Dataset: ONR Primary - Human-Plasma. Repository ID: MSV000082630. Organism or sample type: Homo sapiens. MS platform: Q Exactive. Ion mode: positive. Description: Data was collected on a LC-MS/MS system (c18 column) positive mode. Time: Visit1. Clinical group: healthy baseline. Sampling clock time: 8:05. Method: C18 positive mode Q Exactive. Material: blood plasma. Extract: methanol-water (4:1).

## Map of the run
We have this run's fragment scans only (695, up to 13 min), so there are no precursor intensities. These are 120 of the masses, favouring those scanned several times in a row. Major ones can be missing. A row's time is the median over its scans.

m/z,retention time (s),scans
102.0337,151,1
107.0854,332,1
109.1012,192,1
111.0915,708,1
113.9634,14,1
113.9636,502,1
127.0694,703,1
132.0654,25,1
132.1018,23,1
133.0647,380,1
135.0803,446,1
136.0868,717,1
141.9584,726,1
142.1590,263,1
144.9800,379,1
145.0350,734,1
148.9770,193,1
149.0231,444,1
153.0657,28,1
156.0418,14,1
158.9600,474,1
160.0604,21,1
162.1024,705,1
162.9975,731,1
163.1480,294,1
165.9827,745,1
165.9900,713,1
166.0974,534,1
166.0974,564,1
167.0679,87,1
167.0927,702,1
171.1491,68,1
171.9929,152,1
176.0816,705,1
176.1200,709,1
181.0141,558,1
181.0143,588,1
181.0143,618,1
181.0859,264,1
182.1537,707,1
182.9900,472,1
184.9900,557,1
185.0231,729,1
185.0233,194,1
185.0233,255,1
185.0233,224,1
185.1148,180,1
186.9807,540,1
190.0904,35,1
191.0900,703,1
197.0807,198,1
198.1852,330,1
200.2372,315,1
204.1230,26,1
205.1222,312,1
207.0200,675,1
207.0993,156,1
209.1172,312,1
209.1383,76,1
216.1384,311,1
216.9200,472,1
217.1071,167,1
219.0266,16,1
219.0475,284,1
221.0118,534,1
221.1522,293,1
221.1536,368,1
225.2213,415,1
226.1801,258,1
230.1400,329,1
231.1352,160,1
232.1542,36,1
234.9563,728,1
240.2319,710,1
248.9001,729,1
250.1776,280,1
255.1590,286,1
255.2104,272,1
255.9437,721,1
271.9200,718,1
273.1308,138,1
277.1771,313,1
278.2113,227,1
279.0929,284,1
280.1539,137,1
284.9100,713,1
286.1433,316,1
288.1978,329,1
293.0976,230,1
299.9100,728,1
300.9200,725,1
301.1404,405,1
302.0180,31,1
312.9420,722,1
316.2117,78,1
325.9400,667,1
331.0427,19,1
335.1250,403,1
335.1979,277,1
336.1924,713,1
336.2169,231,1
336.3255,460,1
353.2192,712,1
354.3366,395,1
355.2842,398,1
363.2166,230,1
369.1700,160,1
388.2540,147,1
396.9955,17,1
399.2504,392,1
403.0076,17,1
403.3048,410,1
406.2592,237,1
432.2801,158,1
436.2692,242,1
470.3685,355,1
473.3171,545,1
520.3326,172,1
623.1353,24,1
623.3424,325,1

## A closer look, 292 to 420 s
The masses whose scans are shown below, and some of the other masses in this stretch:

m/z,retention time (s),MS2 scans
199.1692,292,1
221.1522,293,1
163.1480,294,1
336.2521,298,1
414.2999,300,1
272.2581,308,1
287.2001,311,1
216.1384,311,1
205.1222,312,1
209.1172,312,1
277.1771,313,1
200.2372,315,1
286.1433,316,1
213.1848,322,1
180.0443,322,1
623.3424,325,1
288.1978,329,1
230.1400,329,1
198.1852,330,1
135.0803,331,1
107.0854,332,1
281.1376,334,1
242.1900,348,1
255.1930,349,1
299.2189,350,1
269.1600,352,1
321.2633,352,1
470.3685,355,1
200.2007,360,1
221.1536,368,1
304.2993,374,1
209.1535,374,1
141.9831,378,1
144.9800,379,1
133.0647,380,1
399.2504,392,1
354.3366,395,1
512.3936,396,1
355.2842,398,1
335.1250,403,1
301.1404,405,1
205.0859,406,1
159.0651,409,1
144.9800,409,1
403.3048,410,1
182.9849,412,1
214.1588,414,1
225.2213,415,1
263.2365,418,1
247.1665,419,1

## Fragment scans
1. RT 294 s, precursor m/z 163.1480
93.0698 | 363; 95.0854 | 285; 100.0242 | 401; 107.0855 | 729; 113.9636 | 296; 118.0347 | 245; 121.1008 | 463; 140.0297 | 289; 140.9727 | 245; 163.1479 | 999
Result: Composition C12H19+; not identified further. (p = 0.99).
Annotated peaks:
93.0698: C7H9+ (C5H10 lost)
95.0854: C7H11+ (C5H8 lost)
107.0855: C8H11+ (C4H8 lost)
121.1008: C9H13+ (C3H6 lost)
163.1479: precursor

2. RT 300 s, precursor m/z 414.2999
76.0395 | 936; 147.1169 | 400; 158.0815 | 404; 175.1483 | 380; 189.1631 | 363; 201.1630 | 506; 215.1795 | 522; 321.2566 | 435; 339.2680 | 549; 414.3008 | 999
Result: C26H43NO5, seen as [M+H-2H2O]+. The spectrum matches Glycoursodeoxycholic acid, CC(CCC(=O)NCC(=O)O)C1CCC2C3C(O)CC4CC(O)CCC4(C)C3CCC12C (MSI level 2). Class: Steroids and steroid derivatives.
Annotated peaks:
76.0395: C2H6NO2+
147.1169: C11H15+
158.0815: C7H12NO3+ from *C(C)CCC(=O)NCC(=O)O
175.1483: C13H19+
189.1631: C14H21+
201.1630: C15H21+
215.1795: C16H23+
321.2566: C24H33+ (C2H7NO3 lost)
339.2680: C24H35O+ (C2H5NO2 lost)
414.3008: precursor

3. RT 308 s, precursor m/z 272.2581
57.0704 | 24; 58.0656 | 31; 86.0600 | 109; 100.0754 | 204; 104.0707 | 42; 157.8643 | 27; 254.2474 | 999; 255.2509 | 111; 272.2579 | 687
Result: Ion C16H34NO2+, likely [M+H]+ of C16H33NO2; structure open. (p = 0.81).
Candidates for C16H33NO2 [M+H]+, with the chance of each:
CCCCCCCCCCCCN1CCOC(O)C1 (in silico), p=11%
not listed, p=89%
Annotated peaks:
86.0600: C4H8NO+
100.0754: C5H10NO+
104.0707: C4H10NO2+
254.2474: C16H32NO+ (H2O lost)
272.2579: precursor

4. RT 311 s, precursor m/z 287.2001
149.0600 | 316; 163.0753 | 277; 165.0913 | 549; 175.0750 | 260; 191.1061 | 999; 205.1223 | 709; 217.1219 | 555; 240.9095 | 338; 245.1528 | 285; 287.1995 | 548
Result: Composition C19H27O2+; not identified further. (p = 0.99). Likely class: Prenol lipids.
Annotated peaks:
149.0600: C9H9O2+
163.0753: C10H11O2+
165.0913: C10H13O2+
175.0750: C11H11O2+
191.1061: C12H15O2+ (C7H12 lost)
205.1223: C13H17O2+ (C6H10 lost)
217.1219: C14H17O2+ (C5H10 lost)
245.1528: C16H21O2+ (C3H6 lost)
287.1995: precursor

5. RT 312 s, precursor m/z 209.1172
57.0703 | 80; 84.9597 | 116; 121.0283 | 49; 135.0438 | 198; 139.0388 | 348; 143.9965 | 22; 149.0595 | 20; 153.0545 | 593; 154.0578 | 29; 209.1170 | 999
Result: Composition C12H17O3+; not identified further. (p = 1.00).
Annotated peaks:
57.0703: C4H9+
121.0283: C7H5O2+ (C5H12O lost)
135.0438: C8H7O2+ (C4H10O lost)
139.0388: C7H7O3+ (C5H10 lost)
153.0545: C8H9O3+ (C4H8 lost)
209.1170: precursor

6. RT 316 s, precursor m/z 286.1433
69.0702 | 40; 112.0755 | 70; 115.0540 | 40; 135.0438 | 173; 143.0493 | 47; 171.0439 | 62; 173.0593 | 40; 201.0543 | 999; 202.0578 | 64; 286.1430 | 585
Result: Putatively Piperine (C17H19NO3, [M+H]+): O=C(C=CC=Cc1ccc2c(c1)OCO2)N1CCCCC1. Class: Alkaloids and derivatives.
Annotated peaks:
112.0755: C6H10NO+ from *C(=O)N1CCCCC1
115.0540: C9H7+
135.0438: C8H7O2+
143.0493: C10H7O+
171.0439: C11H7O2+
173.0593: C11H9O2+ from *C=CC=Cc1ccc2c(c1)OCO2
201.0543: C12H9O3+ from *C(=O)C=CC=Cc1ccc2c(c1)OCO2
286.1430: precursor

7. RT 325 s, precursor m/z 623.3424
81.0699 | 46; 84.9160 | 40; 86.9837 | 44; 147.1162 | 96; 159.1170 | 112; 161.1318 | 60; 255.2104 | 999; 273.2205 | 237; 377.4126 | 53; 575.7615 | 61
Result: Ion C33H51O11+, likely [M+H]+ of C33H50O11; structure open. (p = 0.90). Likely class: Steroids and steroid derivatives.
Candidates for C33H50O11 [M+H]+, with the chance of each:
CC1C2C(CC3C4CCC5CC(OC6OC(C(=O)O)C(O)C(O)C6O)CCC5(C)C4CCC32C)OC12CCC(C(=O)O)CO2 (in silico), p=14%
not listed, p=86%
Annotated peaks:
81.0699: C6H9+
147.1162: C11H15+
159.1170: C12H15+
161.1318: C12H17+
255.2104: C19H27+
273.2205: C19H29O+

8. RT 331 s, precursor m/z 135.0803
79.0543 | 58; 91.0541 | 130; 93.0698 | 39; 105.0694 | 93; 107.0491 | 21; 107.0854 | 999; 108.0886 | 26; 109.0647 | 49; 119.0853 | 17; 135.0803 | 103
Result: Composition C9H11O+; not identified further. (p = 1.00). Likely class: Benzene and substituted derivatives.
Annotated peaks:
79.0543: C6H7+ (C3H4O lost)
91.0541: C7H7+ (C2H4O lost)
105.0694: C8H9+ (CH2O lost)
107.0854: C8H11+ (CO lost)
109.0647: C7H9O+ (C2H2 lost)
135.0803: precursor

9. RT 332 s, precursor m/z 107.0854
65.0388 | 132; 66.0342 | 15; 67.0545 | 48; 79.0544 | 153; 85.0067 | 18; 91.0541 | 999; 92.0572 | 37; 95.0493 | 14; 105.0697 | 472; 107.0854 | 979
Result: Composition C8H11+; not identified further. (p = 1.00).
Annotated peaks:
65.0388: C5H5+ (C3H6 lost)
67.0545: C5H7+ (C3H4 lost)
79.0544: C6H7+ (C2H4 lost)
91.0541: C7H7+ (CH4 lost)
107.0854: precursor

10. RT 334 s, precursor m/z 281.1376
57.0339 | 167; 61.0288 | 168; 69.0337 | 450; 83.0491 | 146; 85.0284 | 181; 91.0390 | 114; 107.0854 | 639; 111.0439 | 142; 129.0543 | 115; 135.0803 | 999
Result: Composition C15H21O5+; not identified further. (p = 1.00).
Candidates for C15H22O6 [M+H-H2O]+, with the chance of each:
Cc1ccc(C2OC(CO)C(O)C(C(O)CO)O2)cc1C, p=27%
Cc1ccc(C2OCC(O)C(C(O)C(O)CO)O2)cc1C, p=9%
Cc1ccc(C2OCC(O)C(C(O)C(O)CO)O2)c(C)c1, p=7%
not listed, p=57%
Annotated peaks:
57.0339: C3H5O+
61.0288: C2H5O2+
69.0337: C4H5O+
83.0491: C5H7O+
85.0284: C4H5O2+
91.0390: C3H7O3+
107.0854: C8H11+
111.0439: C6H7O2+
129.0543: C6H9O3+
135.0803: C9H11O+

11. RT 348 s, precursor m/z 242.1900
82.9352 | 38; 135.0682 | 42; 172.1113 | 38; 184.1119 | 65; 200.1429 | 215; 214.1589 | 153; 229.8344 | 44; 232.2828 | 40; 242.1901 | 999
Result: Composition C17H24N+; not identified further. (p = 0.99).
Annotated peaks:
172.1113: C12H14N+ (C5H10 lost)
184.1119: C13H14N+ (C4H10 lost)
200.1429: C14H18N+ (C3H6 lost)
214.1589: C15H20N+ (C2H4 lost)
242.1901: precursor

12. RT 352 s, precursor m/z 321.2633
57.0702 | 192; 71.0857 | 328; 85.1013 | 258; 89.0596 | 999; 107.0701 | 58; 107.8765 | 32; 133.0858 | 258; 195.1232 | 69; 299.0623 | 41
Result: Ion C17H37O5+, likely [M+H]+ of C17H36O5; structure open. (p = 0.99). Likely class: Organooxygen compounds.
Annotated peaks:
57.0702: C4H9+
71.0857: C5H11+
85.1013: C6H13+
107.0701: C4H11O3+
195.1232: C8H19O5+

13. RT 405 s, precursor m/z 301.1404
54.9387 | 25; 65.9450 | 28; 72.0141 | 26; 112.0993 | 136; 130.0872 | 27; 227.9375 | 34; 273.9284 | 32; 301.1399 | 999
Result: Best ion formula, uncertain: C16H22NaO4+. This ion alone may not settle the call.

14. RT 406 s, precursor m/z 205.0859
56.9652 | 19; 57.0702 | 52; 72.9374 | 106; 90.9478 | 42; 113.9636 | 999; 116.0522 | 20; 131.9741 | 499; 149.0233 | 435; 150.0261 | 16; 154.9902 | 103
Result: Composition C12H13O3+; not identified further. This scan alone may not settle the call. Much of the strong signal is not assigned to this ion.

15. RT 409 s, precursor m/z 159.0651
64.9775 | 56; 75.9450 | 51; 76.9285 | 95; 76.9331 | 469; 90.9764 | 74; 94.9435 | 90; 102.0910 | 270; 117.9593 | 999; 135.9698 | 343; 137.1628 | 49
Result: Likely inorganic or metal-containing ion. (p = 0.80)

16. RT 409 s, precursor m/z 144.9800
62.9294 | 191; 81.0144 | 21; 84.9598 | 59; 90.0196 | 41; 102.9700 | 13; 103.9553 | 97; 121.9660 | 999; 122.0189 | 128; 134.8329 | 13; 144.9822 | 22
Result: Likely inorganic or metal-containing ion. (p = 0.80)

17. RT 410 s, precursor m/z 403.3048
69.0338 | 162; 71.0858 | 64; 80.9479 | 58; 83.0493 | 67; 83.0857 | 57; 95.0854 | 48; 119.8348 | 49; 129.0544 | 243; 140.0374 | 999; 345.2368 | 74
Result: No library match. Formula: undetermined. Fragments with one fitting formula: 129.0544 C6H9O3+, 83.0857 C6H11+, 83.0493 C5H7O+, 71.0858 C5H11+, 69.0338 C4H5O+.

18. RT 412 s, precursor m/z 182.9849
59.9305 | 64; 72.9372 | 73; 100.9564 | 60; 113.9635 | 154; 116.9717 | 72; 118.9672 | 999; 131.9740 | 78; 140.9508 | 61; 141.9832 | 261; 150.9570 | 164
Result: Likely inorganic or metal-containing ion. (p = 0.80)

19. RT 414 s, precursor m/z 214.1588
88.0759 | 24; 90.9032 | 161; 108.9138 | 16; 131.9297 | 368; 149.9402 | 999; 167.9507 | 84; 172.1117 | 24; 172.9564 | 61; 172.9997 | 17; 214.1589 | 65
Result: Likely inorganic or metal-containing ion. (p = 0.80)

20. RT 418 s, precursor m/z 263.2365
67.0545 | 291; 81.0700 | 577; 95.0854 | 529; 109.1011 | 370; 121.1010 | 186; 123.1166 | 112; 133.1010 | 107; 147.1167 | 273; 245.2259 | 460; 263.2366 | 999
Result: Composition C18H31O+; not identified further. (p = 1.00). Likely class: Fatty Acyls.
Annotated peaks:
67.0545: C5H7+
81.0700: C6H9+
95.0854: C7H11+
109.1011: C8H13+
121.1010: C9H13+
123.1166: C9H15+
133.1010: C10H13+
147.1167: C11H15+
245.2259: C18H29+ (H2O lost)
263.2366: precursor

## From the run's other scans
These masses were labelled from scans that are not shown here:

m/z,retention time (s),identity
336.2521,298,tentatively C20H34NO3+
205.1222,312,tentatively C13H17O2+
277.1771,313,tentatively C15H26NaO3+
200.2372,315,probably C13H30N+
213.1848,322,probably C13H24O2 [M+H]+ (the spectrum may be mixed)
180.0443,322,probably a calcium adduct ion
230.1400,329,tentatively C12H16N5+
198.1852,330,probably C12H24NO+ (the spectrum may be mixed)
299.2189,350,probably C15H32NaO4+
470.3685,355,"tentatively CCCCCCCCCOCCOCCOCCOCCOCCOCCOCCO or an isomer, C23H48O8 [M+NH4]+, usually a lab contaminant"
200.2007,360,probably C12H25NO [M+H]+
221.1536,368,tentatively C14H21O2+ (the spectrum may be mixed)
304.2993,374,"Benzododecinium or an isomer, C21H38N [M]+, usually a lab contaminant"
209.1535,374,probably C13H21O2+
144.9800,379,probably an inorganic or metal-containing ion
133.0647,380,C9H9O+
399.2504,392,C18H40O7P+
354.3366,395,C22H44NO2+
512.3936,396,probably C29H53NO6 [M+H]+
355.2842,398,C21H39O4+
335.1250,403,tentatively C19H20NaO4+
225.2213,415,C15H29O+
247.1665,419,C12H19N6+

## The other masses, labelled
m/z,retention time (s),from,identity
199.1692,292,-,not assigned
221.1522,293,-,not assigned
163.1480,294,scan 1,C12H19+
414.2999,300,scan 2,"putatively Glycoursodeoxycholic acid, C26H43NO5 [M+H-2H2O]+"
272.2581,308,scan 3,probably C16H33NO2 [M+H]+
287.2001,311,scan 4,C19H27O2+
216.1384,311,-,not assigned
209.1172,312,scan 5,C12H17O3+
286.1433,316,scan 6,"putatively Piperine, C17H19NO3 [M+H]+"
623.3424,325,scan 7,probably C33H50O11 [M+H]+
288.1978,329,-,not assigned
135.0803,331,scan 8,C9H11O+
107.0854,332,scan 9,C8H11+
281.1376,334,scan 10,C15H21O5+
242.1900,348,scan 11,C17H24N+
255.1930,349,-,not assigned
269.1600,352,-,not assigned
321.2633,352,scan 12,probably C17H36O5 [M+H]+
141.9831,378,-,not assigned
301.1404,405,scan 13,tentatively C16H22NaO4+
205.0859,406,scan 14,probably C12H13O3+ (the spectrum may be mixed)
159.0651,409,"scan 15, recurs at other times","probably an inorganic or metal-containing ion (perhaps background, or a peak's tail)"
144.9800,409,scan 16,probably an inorganic or metal-containing ion
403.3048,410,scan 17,not assigned
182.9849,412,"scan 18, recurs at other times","probably an inorganic or metal-containing ion (perhaps background, or a peak's tail)"
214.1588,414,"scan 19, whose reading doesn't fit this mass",not assigned
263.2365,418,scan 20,C18H31O+